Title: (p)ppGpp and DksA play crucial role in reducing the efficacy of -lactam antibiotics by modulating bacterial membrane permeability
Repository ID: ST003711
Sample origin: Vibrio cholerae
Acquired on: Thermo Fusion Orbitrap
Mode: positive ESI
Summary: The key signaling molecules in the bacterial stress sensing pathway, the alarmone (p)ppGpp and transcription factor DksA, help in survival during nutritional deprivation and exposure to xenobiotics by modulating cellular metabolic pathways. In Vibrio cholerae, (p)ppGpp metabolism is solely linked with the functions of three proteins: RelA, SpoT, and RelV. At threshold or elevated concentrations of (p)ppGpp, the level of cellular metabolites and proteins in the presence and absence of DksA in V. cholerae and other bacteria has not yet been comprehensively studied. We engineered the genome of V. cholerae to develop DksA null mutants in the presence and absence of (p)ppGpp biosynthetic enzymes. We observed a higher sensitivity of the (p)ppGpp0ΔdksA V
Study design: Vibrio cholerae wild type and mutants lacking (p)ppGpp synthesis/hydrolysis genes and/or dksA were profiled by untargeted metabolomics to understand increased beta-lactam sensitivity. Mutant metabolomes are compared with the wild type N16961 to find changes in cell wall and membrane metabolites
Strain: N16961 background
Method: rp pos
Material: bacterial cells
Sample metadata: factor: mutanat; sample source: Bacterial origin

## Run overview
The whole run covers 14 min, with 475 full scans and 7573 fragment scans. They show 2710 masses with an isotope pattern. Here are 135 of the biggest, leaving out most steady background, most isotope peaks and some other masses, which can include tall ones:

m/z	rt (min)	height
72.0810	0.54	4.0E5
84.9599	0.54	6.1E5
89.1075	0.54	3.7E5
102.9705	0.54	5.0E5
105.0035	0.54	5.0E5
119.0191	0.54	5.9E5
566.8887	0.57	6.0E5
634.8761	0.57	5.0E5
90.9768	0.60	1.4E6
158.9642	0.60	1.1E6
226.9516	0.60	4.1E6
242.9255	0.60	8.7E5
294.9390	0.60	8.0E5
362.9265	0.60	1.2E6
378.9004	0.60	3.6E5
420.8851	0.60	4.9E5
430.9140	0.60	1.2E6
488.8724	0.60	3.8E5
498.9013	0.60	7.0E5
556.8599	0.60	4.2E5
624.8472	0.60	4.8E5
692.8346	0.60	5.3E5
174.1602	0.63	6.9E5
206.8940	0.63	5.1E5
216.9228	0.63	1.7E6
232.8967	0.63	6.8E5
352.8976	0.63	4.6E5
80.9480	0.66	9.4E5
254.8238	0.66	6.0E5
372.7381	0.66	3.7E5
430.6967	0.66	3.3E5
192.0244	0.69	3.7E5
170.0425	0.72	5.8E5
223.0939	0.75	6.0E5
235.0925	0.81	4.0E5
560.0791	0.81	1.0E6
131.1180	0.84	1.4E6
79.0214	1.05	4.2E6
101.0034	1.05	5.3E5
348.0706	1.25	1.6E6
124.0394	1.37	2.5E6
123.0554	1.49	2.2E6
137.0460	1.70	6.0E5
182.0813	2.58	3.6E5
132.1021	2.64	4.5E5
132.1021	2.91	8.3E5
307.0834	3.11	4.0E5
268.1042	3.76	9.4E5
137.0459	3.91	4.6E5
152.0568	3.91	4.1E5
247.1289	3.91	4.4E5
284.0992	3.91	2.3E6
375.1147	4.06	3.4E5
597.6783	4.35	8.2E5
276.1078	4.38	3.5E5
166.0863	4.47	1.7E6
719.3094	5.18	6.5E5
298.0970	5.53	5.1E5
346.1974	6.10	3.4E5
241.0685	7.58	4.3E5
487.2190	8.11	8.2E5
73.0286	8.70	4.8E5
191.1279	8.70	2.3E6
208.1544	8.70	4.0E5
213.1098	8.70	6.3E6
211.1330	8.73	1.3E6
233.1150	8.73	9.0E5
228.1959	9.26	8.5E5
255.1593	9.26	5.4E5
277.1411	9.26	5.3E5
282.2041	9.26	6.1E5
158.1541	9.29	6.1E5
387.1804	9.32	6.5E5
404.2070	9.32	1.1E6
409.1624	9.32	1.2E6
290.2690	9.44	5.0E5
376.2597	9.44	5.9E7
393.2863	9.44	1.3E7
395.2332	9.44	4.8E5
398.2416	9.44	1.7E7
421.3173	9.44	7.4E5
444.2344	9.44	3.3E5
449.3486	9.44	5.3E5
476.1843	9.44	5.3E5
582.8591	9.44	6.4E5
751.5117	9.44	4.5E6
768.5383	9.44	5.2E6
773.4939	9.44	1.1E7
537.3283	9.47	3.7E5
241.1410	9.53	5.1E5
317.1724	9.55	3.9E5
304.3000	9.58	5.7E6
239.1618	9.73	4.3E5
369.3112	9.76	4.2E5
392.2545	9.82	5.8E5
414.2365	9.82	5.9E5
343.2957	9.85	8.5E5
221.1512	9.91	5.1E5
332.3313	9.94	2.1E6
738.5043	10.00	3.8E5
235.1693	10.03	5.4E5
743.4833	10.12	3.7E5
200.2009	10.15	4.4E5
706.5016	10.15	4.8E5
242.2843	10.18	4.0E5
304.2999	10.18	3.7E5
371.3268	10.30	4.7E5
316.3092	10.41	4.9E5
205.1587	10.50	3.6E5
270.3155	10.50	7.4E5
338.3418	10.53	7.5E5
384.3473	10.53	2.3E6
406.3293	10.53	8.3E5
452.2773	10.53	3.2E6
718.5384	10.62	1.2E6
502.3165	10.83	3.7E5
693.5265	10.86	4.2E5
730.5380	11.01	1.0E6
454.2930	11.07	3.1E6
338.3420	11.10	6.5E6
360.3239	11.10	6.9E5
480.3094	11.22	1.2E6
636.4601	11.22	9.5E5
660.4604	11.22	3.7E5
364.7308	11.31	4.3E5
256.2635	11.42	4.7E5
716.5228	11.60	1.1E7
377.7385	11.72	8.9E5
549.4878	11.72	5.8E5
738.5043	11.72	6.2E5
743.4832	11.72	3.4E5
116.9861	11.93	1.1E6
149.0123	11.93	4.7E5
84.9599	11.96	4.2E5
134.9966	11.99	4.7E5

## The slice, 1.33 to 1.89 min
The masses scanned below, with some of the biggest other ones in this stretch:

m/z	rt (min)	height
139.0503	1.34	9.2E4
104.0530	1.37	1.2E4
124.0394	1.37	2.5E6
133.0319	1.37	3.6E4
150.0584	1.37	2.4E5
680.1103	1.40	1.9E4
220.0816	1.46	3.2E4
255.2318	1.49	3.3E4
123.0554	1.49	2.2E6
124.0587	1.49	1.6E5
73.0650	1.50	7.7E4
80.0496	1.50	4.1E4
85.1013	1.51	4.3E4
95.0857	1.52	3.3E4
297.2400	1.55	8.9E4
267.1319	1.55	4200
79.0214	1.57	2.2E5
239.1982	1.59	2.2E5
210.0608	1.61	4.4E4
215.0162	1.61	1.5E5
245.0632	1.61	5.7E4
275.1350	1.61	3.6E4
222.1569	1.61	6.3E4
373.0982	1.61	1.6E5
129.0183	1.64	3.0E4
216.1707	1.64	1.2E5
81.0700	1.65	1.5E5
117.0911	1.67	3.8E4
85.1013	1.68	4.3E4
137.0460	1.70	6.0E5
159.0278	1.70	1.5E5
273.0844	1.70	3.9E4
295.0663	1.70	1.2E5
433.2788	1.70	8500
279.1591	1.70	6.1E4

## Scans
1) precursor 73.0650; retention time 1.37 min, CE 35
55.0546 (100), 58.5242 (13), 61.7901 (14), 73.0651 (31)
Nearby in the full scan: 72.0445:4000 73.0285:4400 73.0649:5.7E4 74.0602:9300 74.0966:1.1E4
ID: Ion formula C4H9O+; adduct and structure open. A better scan would help confirm this.
Assigned peaks:
  m/z 55.0546 C4H7+ loss of H2O
  m/z 73.0651 C4H9O+ (precursor)
Chance of each structure for C4H8O [M+H]+:
  2-methylpropanal, CC(C)C=O (13%)
  Butanone, CCC(C)=O (7%)
  Butanal, CCCC=O (3%)
  something else (77%)

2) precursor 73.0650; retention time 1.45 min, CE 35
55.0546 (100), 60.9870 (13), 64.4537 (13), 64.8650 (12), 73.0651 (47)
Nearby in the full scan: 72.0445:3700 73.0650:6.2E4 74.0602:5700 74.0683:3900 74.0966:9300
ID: Ion formula C4H9O+; adduct and structure open. A better scan would help confirm this.
Assigned peaks:
  m/z 55.0546 C4H7+ loss of H2O
  m/z 73.0651 C4H9O+ (precursor)
Chance of each structure for C4H8O [M+H]+:
  2-methylpropanal, CC(C)C=O (13%)
  Butanone, CCC(C)=O (5%)
  something else (82%)

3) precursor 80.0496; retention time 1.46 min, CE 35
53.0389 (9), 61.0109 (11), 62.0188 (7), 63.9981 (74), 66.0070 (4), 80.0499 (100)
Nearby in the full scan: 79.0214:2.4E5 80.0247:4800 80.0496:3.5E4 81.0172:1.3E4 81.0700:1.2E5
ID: Best ion formula, uncertain: C5H6N+. May be an in-source fragment.

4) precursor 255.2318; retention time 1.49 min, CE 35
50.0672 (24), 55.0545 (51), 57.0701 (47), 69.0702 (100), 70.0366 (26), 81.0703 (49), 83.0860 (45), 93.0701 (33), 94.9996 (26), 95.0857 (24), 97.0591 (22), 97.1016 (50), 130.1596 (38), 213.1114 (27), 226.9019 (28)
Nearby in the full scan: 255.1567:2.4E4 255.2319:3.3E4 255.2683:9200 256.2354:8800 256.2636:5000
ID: Ion C16H31O2+, likely [M+H]+ of C16H30O2; structure open. The spectrum may be mixed.
Assigned peaks:
  m/z 55.0545 C4H7+
  m/z 57.0701 C4H9+
  m/z 69.0702 C5H9+
  m/z 81.0703 C6H9+
  m/z 83.0860 C6H11+
  m/z 93.0701 C7H9+
  m/z 95.0857 C7H11+
  m/z 97.1016 C7H13+

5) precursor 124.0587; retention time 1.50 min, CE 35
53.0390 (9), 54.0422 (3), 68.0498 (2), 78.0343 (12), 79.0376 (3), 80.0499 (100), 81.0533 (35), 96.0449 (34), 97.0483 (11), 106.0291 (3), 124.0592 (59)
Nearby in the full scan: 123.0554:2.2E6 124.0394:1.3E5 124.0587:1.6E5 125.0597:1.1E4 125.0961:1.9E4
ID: Likely Nicotinamide, NC(=O)c1cccnc1 (C6H6N2O, [M+H]+). Likely class: Pyridines and derivatives. What was isolated is the M+1 isotope of that ion.

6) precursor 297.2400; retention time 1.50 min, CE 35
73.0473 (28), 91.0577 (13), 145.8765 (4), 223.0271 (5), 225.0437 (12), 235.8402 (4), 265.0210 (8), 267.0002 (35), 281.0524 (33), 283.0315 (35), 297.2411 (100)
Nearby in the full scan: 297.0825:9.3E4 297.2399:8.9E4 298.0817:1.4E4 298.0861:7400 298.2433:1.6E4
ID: Ion formula C16H34NaO3+; adduct and structure open. Another ion of the same compound would help confirm this. Some main peaks are unassigned, so the spectrum may be mixed. The spectrum may be mixed.

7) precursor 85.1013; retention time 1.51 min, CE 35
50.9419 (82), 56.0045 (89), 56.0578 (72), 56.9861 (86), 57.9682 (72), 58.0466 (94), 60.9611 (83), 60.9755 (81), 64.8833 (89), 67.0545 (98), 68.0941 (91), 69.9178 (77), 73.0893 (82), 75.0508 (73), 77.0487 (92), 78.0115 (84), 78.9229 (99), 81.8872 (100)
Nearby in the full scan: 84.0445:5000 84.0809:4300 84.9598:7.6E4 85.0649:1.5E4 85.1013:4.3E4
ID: Best ion formula, uncertain: C6H13+. A better scan would help confirm this. Some main peaks are unassigned, so the spectrum may be mixed. The spectrum may be mixed.

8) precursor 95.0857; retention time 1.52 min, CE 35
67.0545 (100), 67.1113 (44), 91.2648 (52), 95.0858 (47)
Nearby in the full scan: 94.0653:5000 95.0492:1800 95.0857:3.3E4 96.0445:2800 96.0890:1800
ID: Ion formula C7H11+; adduct and structure open. A better scan would help confirm this.
Assigned peaks:
  m/z 67.0545 C5H7+ loss of C2H4
  m/z 95.0858 C7H11+ (precursor)
Chance of each structure for C7H10 [M+H]+:
  1,2,3-trimethylcyclobuta-1,3-diene, CC1=CC(C)=C1C (10%)
  1-butan-2-ylcyclopropa-1,2-diene, CCC(C)C1=C=C1 (5%)
  3-but-3-enylcyclopropene, C=CCCC1C=C1 (3%)
  something else (82%)

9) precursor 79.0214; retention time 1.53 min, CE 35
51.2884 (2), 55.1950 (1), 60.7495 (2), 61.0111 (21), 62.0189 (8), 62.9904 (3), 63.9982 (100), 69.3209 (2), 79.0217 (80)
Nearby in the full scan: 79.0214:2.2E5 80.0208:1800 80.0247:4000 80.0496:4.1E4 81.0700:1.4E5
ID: C2H6OS, seen as [M+H]+; assigned to Dimethyl sulfoxide, C[S+](C)[O-].
Assigned peaks:
  m/z 61.0111 C2H5S+ loss of H2O
  m/z 79.0217 C2H7OS+ (precursor)
Chance of each structure for C2H6OS [M+H]+:
  Dimethyl sulfoxide, C[S+](C)[O-] (90%)
  something else (10%)

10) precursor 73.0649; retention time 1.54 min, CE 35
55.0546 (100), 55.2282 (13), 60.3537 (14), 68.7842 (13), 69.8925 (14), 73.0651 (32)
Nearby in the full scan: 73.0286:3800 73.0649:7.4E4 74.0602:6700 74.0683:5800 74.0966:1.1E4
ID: Ion formula C4H9O+; adduct and structure open.
Assigned peaks:
  m/z 55.0546 C4H7+ loss of H2O
  m/z 73.0651 C4H9O+ (precursor)
Chance of each structure for C4H8O [M+H]+:
  2-methylpropanal, CC(C)C=O (14%)
  Butanone, CCC(C)=O (7%)
  Butanal, CCCC=O (3%)
  something else (76%)

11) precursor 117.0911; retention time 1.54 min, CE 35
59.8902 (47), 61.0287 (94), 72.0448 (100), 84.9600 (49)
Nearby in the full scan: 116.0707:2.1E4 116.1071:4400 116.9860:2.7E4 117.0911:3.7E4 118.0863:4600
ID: Ion C6H13O2+, likely [M+H]+ of C6H12O2; structure open. Some main peaks are unassigned, so the spectrum may be mixed.

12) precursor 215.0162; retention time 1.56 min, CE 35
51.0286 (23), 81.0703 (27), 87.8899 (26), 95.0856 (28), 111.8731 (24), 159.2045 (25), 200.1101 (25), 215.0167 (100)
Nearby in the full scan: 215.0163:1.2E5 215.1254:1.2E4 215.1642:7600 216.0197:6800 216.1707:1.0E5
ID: Ion formula C6H8NaO7+; adduct and structure open. Another ion of the same compound would help confirm this.

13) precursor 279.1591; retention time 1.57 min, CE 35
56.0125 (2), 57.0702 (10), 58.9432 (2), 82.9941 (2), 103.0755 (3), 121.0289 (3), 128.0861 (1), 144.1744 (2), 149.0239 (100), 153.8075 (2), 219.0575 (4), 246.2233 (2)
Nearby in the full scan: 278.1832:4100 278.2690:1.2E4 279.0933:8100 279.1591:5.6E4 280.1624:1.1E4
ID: Likely Dibutyl phthalate, CCCCOC(=O)c1ccccc1C(=O)OCCCC or a close isomer (C16H22O4, [M+H]+). Likely class: Benzene and substituted derivatives.
Assigned peaks:
  m/z 57.0702 C4H9+
  m/z 149.0239 C8H5O3+

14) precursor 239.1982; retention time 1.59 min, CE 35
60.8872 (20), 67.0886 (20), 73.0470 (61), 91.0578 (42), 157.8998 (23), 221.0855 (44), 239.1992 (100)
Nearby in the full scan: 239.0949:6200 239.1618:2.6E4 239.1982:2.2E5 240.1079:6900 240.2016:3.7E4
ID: Reads as siloxane background ion.

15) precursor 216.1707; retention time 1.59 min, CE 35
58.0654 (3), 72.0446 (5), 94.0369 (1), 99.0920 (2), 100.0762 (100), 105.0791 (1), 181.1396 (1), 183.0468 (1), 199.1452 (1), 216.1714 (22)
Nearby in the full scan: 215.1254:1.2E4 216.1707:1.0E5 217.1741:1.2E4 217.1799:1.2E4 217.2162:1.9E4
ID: Ion formula C10H22N3O2+; adduct and structure open.
Assigned peaks:
  m/z 72.0446 C3H6NO+
  m/z 100.0762 C5H10NO+
  m/z 216.1714 C10H22N3O2+ (precursor)

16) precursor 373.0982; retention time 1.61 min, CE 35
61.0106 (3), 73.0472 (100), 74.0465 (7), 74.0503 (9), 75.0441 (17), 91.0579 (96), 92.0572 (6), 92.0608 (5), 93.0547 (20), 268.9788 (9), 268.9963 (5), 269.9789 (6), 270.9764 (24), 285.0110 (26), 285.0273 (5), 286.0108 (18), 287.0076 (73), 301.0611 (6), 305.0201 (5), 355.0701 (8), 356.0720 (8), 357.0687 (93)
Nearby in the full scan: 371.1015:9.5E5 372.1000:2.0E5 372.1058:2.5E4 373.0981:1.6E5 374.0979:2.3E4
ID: Reads as siloxane background ion.

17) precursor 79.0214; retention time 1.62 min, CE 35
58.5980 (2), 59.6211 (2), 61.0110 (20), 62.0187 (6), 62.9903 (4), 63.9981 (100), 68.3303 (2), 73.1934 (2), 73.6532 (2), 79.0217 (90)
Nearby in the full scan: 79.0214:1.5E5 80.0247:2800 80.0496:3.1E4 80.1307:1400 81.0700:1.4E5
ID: C2H6OS, seen as [M+H]+; assigned to Dimethyl sulfoxide, C[S+](C)[O-].
Assigned peaks:
  m/z 61.0110 C2H5S+ loss of H2O
  m/z 62.9903 CH3OS+ loss of CH4
  m/z 79.0217 C2H7OS+ (precursor)
Chance of each structure for C2H6OS [M+H]+:
  Dimethyl sulfoxide, C[S+](C)[O-] (90%)
  something else (10%)

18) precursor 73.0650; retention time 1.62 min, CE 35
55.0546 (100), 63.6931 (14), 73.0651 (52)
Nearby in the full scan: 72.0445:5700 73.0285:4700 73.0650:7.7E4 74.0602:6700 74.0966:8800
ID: Ion formula C4H9O+; adduct and structure open. A better scan would help confirm this.
Assigned peaks:
  m/z 55.0546 C4H7+ loss of H2O
  m/z 73.0651 C4H9O+ (precursor)
Chance of each structure for C4H8O [M+H]+:
  2-methylpropanal, CC(C)C=O (13%)
  Butanone, CCC(C)=O (13%)
  Butanal, CCCC=O (4%)
  something else (70%)

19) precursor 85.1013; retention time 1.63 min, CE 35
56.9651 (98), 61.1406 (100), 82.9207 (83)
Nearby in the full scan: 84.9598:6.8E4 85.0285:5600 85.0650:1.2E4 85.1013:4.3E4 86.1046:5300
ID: Best ion formula, uncertain: C6H13+. A better scan would help confirm this. Some main peaks are unassigned, so the spectrum may be mixed. The spectrum may be mixed.

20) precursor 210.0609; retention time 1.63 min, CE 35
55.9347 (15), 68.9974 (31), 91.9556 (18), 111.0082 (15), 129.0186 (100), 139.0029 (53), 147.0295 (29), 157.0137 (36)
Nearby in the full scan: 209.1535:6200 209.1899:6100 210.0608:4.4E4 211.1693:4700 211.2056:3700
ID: Likely Citric acid, O=C(O)CC(O)(CC(=O)O)C(=O)O (C6H8O7, [M+NH4]+). Likely class: Carboxylic acids and derivatives.
Assigned peaks:
  m/z 68.9974 C3HO2+
  m/z 111.0082 C5H3O3+
  m/z 129.0186 C5H5O4+
  m/z 147.0295 C5H7O5+ loss of CH5NO2
  m/z 157.0137 C6H5O5+ loss of 2 H2O + NH3
Chance of each structure for C6H8O7 [M+NH4]+:
  Citric acid, O=C(O)CC(O)(CC(=O)O)C(=O)O (82%)
  something else (18%)

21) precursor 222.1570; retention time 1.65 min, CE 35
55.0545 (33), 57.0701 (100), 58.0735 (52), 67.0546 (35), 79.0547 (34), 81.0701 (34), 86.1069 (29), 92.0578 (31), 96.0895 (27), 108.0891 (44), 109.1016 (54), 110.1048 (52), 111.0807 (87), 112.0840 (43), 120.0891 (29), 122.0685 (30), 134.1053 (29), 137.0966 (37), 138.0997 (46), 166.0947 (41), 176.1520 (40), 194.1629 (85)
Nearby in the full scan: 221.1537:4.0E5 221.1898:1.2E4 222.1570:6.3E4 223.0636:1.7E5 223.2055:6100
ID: Ion formula C14H21O2+; adduct and structure open. What was isolated is the M+1 isotope of that ion.

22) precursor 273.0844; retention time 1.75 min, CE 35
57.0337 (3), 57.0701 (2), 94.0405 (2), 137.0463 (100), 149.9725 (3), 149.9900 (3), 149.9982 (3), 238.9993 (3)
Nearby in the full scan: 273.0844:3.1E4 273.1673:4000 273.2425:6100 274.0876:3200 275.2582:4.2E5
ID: Likely Hypoxanthine, Oc1ncnc2nc[nH]c12 (C5H4N4O, [2M+H]+). Another ion of the same compound would help confirm this.
Assigned peaks:
  m/z 137.0463 C5H5N4O+

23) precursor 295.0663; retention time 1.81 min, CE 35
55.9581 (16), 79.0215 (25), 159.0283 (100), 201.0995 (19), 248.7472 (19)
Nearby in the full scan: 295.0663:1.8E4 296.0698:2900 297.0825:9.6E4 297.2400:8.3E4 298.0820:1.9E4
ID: Comes out with scan 22, and the two masses fit one molecule, C5H4N4O, as [2M+H]+ there and [2M+Na]+ here. That would make the ion C10H8N8NaO2+.
Assigned peaks:
  m/z 159.0283 C5H4N4NaO+

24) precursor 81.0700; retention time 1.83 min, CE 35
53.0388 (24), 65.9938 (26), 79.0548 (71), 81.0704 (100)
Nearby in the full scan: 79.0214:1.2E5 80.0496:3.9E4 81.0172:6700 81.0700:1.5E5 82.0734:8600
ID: Ion formula C6H9+; adduct and structure open. A better scan would help confirm this.

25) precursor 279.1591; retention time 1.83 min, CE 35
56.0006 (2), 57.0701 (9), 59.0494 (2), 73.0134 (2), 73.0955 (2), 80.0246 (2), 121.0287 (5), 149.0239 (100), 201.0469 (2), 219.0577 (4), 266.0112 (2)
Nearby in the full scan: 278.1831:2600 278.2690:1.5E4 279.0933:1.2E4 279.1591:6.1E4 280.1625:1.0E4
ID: Likely Dibutyl phthalate, CCCCOC(=O)c1ccccc1C(=O)OCCCC or a close isomer (C16H22O4, [M+H]+). Likely class: Benzene and substituted derivatives.
Assigned peaks:
  m/z 57.0701 C4H9+
  m/z 121.0287 C7H5O2+
  m/z 149.0239 C8H5O3+

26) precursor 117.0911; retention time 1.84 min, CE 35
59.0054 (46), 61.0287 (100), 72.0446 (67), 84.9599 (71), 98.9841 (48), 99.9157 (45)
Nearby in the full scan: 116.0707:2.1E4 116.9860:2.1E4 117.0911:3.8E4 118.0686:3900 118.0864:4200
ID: Ion C6H13O2+, likely [M+H]+ of C6H12O2; structure open. Some main peaks are unassigned, so the spectrum may be mixed.

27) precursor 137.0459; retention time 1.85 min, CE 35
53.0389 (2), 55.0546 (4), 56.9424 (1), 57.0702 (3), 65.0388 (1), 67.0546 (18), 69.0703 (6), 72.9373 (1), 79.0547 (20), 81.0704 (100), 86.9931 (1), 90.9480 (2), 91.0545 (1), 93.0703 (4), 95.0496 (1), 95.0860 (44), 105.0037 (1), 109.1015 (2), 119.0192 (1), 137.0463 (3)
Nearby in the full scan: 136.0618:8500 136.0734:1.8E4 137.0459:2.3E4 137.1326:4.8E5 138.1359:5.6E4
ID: Elutes with scan 22, and together they fit one molecule, C5H4N4O, as [2M+H]+ there and [M+H]+ here. That would make the ion C5H5N4O+.

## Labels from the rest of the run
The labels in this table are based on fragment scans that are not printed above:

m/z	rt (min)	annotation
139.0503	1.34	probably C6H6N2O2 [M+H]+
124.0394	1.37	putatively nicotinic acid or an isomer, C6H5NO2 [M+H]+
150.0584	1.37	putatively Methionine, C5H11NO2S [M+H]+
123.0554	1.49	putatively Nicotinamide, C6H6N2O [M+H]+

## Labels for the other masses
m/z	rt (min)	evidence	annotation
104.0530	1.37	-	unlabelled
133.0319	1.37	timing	probably [M+H-NH3]+ of the molecule that gives 150.0584 (putatively Methionine)
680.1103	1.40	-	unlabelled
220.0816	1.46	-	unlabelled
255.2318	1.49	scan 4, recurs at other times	probably C16H30O2 [M+H]+ (the spectrum may be mixed) (perhaps background, or a peak's tail)
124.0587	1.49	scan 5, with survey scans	probably an isotope peak of 123.0554
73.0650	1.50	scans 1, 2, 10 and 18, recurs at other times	probably C4H9O+ (perhaps background, or a peak's tail)
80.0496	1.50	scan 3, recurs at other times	tentatively C5H6N+ (perhaps background, or a peak's tail)
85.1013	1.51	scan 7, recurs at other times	tentatively C6H13+ (the spectrum may be mixed) (perhaps background, or a peak's tail)
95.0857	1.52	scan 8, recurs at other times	probably C7H11+ (perhaps background, or a peak's tail)
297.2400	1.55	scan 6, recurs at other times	probably C16H34NaO3+ (the spectrum may be mixed) (perhaps background, or a peak's tail)
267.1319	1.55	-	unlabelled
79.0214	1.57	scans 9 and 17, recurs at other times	Dimethyl sulfoxide, C2H6OS [M+H]+, usually a lab contaminant (perhaps background, or a peak's tail)
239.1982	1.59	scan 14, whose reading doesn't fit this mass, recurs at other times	unlabelled (perhaps background, or a peak's tail)
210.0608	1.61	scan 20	likely Citric acid, C6H8O7 [M+NH4]+
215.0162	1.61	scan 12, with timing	probably [M+Na]+ of the molecule that gives 210.0608 (likely Citric acid)
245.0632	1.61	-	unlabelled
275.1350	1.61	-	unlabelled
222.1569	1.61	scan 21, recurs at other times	perhaps an isotope peak of C14H21O2+ (perhaps background, or a peak's tail)
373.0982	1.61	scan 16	probably a siloxane background ion
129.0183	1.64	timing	probably an in-source fragment of the molecule that gives 210.0608 (likely Citric acid)
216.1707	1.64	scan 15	C10H22N3O2+
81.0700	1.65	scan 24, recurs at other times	probably C6H9+ (perhaps background, or a peak's tail)
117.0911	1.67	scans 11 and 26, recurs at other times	probably C6H12O2 [M+H]+ (the spectrum may be mixed) (perhaps background, or a peak's tail)
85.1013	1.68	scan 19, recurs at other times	tentatively C6H13+ (the spectrum may be mixed) (perhaps background, or a peak's tail)
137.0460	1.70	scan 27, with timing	probably [M+H]+ of the molecule that gives 273.0844 (likely Hypoxanthine)
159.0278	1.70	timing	probably [M+Na]+ of the molecule that gives 273.0844 (likely Hypoxanthine)
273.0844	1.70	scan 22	likely Hypoxanthine, C5H4N4O [2M+H]+
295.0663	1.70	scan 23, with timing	probably [2M+Na]+ of the molecule that gives 273.0844 (likely Hypoxanthine)
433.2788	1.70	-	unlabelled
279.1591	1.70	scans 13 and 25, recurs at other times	likely Dibutyl phthalate or an isomer, C16H22O4 [M+H]+, usually a lab contaminant (perhaps background, or a peak's tail)

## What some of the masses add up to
- At 1.37 min, 2 masses probably come from one molecule, putatively Methionine (C5H11NO2S): 150.0584 [M+H]+ and 133.0319 [M+H-NH3]+.
- At 1.61 min, 3 masses probably come from one molecule, likely Citric acid (C6H8O7): 210.0608 [M+NH4]+, 215.0162 [M+Na]+ and 129.0183 fragment.
- At 1.70 min, 4 masses probably come from one molecule, likely Hypoxanthine (C5H4N4O): 273.0844 [2M+H]+, 137.0460 [M+H]+, 159.0278 [M+Na]+ and 295.0663 [2M+Na]+.